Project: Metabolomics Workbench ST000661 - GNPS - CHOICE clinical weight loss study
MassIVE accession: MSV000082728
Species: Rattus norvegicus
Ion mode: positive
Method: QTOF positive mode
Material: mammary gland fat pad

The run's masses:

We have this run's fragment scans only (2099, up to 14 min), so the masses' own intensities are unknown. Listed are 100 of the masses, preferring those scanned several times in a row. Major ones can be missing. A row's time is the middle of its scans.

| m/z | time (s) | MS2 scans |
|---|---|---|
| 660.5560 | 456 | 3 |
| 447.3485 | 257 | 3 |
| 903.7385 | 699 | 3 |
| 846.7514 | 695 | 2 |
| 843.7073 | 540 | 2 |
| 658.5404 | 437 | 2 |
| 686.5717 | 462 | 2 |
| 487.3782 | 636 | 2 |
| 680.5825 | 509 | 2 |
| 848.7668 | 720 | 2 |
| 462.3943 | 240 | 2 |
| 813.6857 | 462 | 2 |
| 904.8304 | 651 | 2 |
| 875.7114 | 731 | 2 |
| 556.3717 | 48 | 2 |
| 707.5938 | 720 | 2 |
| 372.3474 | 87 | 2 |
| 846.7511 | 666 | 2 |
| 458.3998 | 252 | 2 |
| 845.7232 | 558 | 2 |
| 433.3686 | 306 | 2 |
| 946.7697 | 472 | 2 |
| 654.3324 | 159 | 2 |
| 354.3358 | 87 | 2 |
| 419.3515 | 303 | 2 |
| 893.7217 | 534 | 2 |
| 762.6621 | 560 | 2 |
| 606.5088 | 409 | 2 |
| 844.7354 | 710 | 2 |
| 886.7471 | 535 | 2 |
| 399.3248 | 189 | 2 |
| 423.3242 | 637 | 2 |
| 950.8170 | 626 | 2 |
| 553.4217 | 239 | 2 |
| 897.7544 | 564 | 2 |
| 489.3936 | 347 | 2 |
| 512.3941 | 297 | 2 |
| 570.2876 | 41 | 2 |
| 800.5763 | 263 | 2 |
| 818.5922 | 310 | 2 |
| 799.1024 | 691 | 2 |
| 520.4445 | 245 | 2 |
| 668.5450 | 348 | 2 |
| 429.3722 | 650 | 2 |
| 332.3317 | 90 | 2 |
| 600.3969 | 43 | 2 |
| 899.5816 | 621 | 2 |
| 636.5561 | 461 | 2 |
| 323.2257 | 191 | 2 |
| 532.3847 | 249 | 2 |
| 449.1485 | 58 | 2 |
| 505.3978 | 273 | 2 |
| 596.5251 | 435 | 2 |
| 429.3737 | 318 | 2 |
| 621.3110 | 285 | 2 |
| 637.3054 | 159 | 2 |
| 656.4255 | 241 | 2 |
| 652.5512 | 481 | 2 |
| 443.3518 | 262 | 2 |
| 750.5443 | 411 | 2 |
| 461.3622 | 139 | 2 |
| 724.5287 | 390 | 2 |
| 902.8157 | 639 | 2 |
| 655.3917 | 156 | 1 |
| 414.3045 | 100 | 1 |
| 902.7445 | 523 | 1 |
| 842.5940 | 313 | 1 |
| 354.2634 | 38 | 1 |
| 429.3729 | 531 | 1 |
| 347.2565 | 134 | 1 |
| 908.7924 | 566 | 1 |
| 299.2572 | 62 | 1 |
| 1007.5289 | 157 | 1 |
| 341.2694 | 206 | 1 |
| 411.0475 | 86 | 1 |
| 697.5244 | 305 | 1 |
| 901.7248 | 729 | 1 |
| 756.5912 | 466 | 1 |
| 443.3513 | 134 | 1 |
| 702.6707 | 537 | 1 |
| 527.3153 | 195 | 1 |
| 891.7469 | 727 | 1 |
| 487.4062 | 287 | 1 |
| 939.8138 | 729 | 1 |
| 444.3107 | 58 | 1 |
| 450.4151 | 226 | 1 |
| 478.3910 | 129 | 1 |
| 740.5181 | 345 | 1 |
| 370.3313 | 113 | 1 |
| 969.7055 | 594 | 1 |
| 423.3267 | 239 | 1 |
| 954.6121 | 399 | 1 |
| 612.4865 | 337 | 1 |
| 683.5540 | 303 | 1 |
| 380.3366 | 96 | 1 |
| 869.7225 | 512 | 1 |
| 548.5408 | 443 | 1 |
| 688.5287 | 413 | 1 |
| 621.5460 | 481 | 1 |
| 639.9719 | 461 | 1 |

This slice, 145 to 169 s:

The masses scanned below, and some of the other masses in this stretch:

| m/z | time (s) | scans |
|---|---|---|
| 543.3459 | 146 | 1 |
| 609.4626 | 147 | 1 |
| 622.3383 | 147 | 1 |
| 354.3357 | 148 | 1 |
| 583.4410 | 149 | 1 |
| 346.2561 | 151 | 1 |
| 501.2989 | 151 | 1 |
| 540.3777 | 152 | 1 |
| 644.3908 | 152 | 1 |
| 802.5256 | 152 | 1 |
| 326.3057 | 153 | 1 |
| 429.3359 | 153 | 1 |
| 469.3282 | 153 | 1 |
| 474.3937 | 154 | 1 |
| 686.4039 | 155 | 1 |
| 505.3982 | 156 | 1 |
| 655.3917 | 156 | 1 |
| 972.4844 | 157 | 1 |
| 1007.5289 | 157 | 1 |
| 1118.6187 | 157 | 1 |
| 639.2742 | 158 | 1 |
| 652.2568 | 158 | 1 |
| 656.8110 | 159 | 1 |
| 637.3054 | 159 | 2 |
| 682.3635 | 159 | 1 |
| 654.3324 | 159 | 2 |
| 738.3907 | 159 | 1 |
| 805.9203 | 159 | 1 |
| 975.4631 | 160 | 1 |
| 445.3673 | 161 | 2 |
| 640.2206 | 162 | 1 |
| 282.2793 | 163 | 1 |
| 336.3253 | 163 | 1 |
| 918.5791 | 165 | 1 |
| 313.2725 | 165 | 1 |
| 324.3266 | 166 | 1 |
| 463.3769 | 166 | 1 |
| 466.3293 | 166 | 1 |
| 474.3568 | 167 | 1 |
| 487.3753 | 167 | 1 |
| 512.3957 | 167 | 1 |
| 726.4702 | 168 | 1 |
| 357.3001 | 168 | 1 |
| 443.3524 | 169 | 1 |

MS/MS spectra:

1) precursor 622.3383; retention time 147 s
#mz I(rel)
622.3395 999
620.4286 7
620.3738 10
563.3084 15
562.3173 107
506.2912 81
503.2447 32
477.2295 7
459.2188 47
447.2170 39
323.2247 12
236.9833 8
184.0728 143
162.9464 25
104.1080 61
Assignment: Mass differences fit C2H4O2 to 562.3173. Fragments with one fitting formula: 104.1080 C5H14NO+.

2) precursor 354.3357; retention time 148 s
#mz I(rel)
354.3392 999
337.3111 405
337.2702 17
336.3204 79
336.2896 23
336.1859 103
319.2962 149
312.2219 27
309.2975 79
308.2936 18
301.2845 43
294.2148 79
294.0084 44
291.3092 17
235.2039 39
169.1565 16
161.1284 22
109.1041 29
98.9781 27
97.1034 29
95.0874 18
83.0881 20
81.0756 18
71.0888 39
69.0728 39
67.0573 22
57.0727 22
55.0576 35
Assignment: Ion formula C22H44NO2+; adduct and structure open.

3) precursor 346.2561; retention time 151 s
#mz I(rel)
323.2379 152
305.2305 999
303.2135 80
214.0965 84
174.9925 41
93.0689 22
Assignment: Candidate ion formulas, none certain: C22H36NS+ 0.23; C18H36NO5+ 0.17.

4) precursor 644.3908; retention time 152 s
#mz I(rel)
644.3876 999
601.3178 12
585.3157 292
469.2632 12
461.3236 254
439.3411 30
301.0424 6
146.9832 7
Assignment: A weak lead: PC 23:1;O, C31H60NO9P, [M+Na]+.
Fragment ions: 585.3157 C28H51NaO9P+ loss of C3H9N | 644.3876 precursor

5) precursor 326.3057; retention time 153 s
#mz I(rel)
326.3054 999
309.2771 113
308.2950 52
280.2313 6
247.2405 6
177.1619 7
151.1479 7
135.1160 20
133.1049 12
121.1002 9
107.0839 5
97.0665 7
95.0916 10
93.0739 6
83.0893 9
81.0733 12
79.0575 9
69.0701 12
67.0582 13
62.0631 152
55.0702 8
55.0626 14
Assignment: Ion formula C20H40NO2+; adduct and structure open. A better scan would help confirm this.
Fragment ions: 69.0701 C5H9+ | 121.1002 C9H13+ | 135.1160 C10H15+ | 151.1479 C11H19+ loss of C9H21NO2 | 247.2405 C18H31+ | 308.2950 C20H38NO+ loss of H2O | 309.2771 C20H37O2+ loss of NH3 | 326.3054 precursor

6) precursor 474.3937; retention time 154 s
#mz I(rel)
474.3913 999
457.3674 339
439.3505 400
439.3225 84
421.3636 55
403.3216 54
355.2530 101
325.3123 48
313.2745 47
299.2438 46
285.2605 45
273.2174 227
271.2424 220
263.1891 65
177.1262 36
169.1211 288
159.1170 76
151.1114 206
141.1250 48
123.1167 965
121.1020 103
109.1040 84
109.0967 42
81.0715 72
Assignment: C30H52NO3+; most likely C30H48O3 as [M+NH4]+. No structure assigned.
Fragment ions: 121.1020 C9H13+ | 123.1167 C9H15+ | 151.1114 C10H15O+ | 159.1170 C12H15+ | 271.2424 C20H31+ | 313.2745 C19H37O3+ loss of C11H15N | 325.3123 C21H41O2+ loss of C9H11NO | 403.3216 C26H43O3+ loss of C4H9N | 457.3674 C30H49O3+ loss of NH3 | 474.3913 precursor

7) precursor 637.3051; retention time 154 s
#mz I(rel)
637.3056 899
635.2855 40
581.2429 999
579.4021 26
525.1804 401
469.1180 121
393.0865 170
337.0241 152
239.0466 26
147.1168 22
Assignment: Ion formula probably C33H51O8P2+. This ion alone may not settle the call.
Fragment ions: 393.0865 C15H23O8P2+ | 469.1180 C21H27O8P2+ loss of C12H24 | 525.1804 C25H35O8P2+ loss of C8H16 | 581.2429 C29H43O8P2+ loss of C4H8 | 637.3056 precursor

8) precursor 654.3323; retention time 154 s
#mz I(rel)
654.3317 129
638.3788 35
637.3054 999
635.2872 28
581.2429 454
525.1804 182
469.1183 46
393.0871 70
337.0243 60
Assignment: [M+NH4]+ of C33H50O8P2; best candidate, uncertain: CC(C)(C)c1ccc(OP2(=O)OCC3(CO2)COP(=O)(Oc2ccc(C(C)(C)C)cc2C(C)(C)C)OC3)c(C(C)(C)C)c1.
Possible structures for C33H50O8P2 [M+NH4]+ (probability): CC(C)(C)c1ccc(OP2(=O)OCC3(CO2)COP(=O)(Oc2ccc(C(C)(C)C)cc2C(C)(C)C)OC3)c(C(C)(C)C)c1: 0.63 | other: 0.37
Fragment ions: 393.0871 C15H23O8P2+ | 469.1183 C21H27O8P2+ loss of C12H27N | 525.1804 C25H35O8P2+ loss of C8H19N | 581.2429 C29H43O8P2+ loss of C4H11N | 637.3054 C33H51O8P2+ loss of NH3 | 654.3317 precursor

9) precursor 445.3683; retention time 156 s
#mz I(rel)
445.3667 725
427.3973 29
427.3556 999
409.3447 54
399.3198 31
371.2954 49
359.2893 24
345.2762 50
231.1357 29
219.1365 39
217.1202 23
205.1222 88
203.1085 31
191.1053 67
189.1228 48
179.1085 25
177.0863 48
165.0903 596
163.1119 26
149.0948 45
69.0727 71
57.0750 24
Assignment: Ion formula probably C29H49O3+. A better scan would help confirm this.
Possible structures for C29H48O3 [M+H]+ (probability): Cc1c(C)c2c(c(C)c1O)CC(=O)C(C)(CCCC(C)CCCC(C)CCCC(C)C)O2: 0.13 | other: 0.87
Fragment ions: 165.0903 C10H13O2+ | 205.1222 C13H17O2+ | 371.2954 C25H39O2+ loss of C4H10O | 409.3447 C29H45O+ loss of 2 H2O | 427.3556 C29H47O2+ loss of H2O | 445.3667 precursor

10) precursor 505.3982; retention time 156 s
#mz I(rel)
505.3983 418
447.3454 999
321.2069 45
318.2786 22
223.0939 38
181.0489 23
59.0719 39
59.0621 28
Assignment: Candidate ion formulas, none certain: C30H53N2O4+ 0.24.

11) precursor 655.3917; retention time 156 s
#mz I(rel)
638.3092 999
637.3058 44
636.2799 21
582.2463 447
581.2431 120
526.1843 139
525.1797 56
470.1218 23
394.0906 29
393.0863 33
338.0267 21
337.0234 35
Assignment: Ion formula probably C33H61NaO9P+. This ion alone may not settle the call. Much of the strong signal is not assigned to this ion.

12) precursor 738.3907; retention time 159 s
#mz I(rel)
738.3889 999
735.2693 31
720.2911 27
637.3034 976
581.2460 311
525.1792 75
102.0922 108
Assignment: Fragments with one fitting formula: 102.0922 C5H12NO+. Candidate ion formulas, none certain: C34H60NO16+ 0.16.

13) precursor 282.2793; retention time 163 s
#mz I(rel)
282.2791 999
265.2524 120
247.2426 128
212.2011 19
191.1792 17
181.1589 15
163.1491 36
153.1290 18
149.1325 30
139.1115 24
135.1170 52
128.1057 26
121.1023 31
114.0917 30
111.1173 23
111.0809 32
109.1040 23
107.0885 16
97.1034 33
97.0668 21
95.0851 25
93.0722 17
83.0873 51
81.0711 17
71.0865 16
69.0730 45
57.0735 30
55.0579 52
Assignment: C18H36NO+; most likely C18H35NO as [M+H]+. No structure assigned. Likely class: Fatty Acyls.
Fragment ions: 71.0865 C5H11+ | 81.0711 C6H9+ | 95.0851 C7H11+ loss of C11H25NO | 111.0809 C7H11O+ loss of C11H25N | 111.1173 C8H15+ loss of C10H21NO | 114.0917 C6H12NO+ loss of C12H24 | 121.1023 C9H13+ | 135.1170 C10H15+ | 139.1115 C9H15O+ loss of C9H21N | 149.1325 C11H17+ | 181.1589 C12H21O+ loss of C6H15N | 212.2011 C13H26NO+ loss of C5H10 | 247.2426 C18H31+ loss of H2O + NH3 | 265.2524 C18H33O+ loss of NH3 | 282.2791 precursor

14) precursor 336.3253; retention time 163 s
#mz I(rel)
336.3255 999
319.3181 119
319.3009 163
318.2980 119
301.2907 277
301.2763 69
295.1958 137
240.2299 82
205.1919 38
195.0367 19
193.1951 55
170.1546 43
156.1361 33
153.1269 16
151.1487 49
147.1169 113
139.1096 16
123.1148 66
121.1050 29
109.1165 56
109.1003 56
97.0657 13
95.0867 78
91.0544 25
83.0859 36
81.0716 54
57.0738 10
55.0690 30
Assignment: Likely the lipid FA 22:2 amide (C22H41NO, [M+H]+).
Fragment ions: 83.0859 C6H11+ | 91.0544 C7H7+ | 95.0867 C7H11+ | 97.0657 C6H9O+ | 109.1003 C8H13+ | 147.1169 C11H15+ | 151.1487 C11H19+ loss of C11H23NO | 153.1269 C10H17O+ loss of C12H25N | 170.1546 C10H20NO+ loss of C12H22 | 193.1951 C14H25+ loss of C8H17NO | 301.2907 C22H37+ loss of H2O + NH3 | 319.3009 C22H39O+ loss of NH3 | 336.3255 precursor

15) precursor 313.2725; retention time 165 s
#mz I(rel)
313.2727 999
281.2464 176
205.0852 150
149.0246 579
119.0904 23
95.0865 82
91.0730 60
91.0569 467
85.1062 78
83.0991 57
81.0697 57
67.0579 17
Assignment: Ion formula probably C19H37O3+. A better scan would help confirm this.

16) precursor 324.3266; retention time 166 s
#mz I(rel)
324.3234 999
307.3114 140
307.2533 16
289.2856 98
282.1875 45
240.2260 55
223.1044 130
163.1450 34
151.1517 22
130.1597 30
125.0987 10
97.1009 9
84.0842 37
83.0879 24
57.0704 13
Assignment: Fragments with one fitting formula: 130.1597 C8H20N+, 97.1009 C7H13+, 57.0704 C4H9+.

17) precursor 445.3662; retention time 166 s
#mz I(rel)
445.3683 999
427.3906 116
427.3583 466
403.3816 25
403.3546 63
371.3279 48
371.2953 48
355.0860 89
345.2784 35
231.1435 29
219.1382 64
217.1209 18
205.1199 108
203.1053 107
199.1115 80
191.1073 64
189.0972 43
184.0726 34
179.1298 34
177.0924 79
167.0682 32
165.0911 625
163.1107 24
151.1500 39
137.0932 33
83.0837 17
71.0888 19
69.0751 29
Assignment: Ion formula C29H49O3+; adduct and structure open. Likely class: Prenol lipids.
Possible structures for C29H48O3 [M+H]+ (probability): Cc1c(C)c2c(c(C)c1O)CCC(C)(CCCC(C)CCCC(C)CCCC(C)C=O)O2 (in silico): 0.09 | CC(C)=CCCC(C)CCCC(C)CCCC(C)(O)CCC1=C(C)C(=O)C(C)=C(C)C1=O: 0.03 | other: 0.88
Fragment ions: 165.0911 C10H13O2+ | 177.0924 C11H13O2+ | 191.1073 C12H15O2+ | 199.1115 C14H15O+ | 219.1382 C14H19O2+ | 345.2784 C23H37O2+ loss of C6H12O | 371.2953 C25H39O2+ loss of C4H10O | 403.3546 C27H47O2+ loss of C2H2O | 427.3583 C29H47O2+ loss of H2O | 445.3683 precursor

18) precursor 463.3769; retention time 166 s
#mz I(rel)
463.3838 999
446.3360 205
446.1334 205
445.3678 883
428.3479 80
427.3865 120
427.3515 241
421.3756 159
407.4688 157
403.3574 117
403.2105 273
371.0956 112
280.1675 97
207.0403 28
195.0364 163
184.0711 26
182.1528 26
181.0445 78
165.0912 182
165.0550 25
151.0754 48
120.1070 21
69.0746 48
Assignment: Mass differences fit H2O to 445.3678, C2H4O2 to 403.3574.

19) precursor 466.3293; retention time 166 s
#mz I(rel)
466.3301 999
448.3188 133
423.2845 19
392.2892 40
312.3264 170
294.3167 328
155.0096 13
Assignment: C23H49NO6P+; most likely C23H48NO6P as [M+H]+. No structure assigned. Likely class: Glycerophospholipids.
Fragment ions: 294.3167 C20H40N+ loss of C3H9O6P | 312.3264 C20H42NO+ loss of C3H7O5P | 423.2845 C21H44O6P+ loss of C2H5N | 448.3188 C23H47NO5P+ loss of H2O | 466.3301 precursor

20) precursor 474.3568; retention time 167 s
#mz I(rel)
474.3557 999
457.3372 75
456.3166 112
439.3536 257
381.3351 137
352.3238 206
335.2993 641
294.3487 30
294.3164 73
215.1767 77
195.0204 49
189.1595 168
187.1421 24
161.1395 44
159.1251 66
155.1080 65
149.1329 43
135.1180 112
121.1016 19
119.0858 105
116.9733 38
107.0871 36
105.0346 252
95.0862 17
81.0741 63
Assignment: Ion formula probably C29H48NO4+. A better scan would help confirm this.

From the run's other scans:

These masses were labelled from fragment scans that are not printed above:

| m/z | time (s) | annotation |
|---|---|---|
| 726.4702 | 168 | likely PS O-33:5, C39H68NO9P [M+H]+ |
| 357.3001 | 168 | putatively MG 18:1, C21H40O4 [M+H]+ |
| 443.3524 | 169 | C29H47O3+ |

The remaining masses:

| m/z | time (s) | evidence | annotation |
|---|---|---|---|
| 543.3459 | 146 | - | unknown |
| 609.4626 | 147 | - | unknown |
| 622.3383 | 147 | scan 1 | unknown |
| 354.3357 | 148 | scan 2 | probably C22H44NO2+ |
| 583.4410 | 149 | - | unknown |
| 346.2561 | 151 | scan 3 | unknown |
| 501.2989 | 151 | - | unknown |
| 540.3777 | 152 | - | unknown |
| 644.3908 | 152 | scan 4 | tentatively PC 23:1;O, C31H60NO9P [M+Na]+ |
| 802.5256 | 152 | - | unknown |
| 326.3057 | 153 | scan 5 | probably C20H40NO2+ |
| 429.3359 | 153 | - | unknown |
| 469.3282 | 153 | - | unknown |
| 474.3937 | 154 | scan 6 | probably C30H48O3 [M+NH4]+ |
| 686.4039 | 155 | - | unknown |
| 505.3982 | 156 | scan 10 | unknown |
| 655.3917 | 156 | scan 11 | tentatively C33H61NaO9P+ (the spectrum may be mixed) |
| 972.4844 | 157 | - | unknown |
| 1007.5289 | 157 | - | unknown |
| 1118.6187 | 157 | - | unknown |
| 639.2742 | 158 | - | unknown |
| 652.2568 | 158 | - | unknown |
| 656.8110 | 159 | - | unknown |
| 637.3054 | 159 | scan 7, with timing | probably [M+H]+ of the molecule that gives 654.3324 (C33H50O8P2), usually a lab contaminant |
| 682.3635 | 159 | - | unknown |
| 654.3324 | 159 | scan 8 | tentatively CC(C)(C)c1ccc(OP2(=O)OCC3(CO2)COP(=O)(Oc2ccc(C(C)(C)C)cc2C(C)(C)C)OC3)c(C(C)(C)C)c1, C33H50O8P2 [M+NH4]+, usually a lab contaminant |
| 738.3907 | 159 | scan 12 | unknown |
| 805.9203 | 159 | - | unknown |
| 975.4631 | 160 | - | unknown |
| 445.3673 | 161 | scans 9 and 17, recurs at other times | tentatively C29H49O3+ (perhaps background, or a peak's tail) |
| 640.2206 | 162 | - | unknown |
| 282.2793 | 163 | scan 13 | probably C18H35NO [M+H]+ |
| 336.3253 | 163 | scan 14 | likely FA 22:2 amide, C22H41NO [M+H]+, usually a lab contaminant |
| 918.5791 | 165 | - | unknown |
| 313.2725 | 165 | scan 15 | tentatively C19H37O3+ |
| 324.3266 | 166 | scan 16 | unknown |
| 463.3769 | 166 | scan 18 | unknown |
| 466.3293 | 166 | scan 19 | probably C23H48NO6P [M+H]+ |
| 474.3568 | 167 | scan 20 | tentatively C29H48NO4+ |
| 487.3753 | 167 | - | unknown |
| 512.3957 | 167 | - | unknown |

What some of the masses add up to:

- At 159 s, 2 masses probably come from one molecule, tentatively CC(C)(C)c1ccc(OP2(=O)OCC3(CO2)COP(=O)(Oc2ccc(C(C)(C)C)cc2C(C)(C)C)OC3)c(C(C)(C)C)c1 (C33H50O8P2), usually a lab contaminant: 654.3324 [M+NH4]+ and 637.3054 [M+H]+.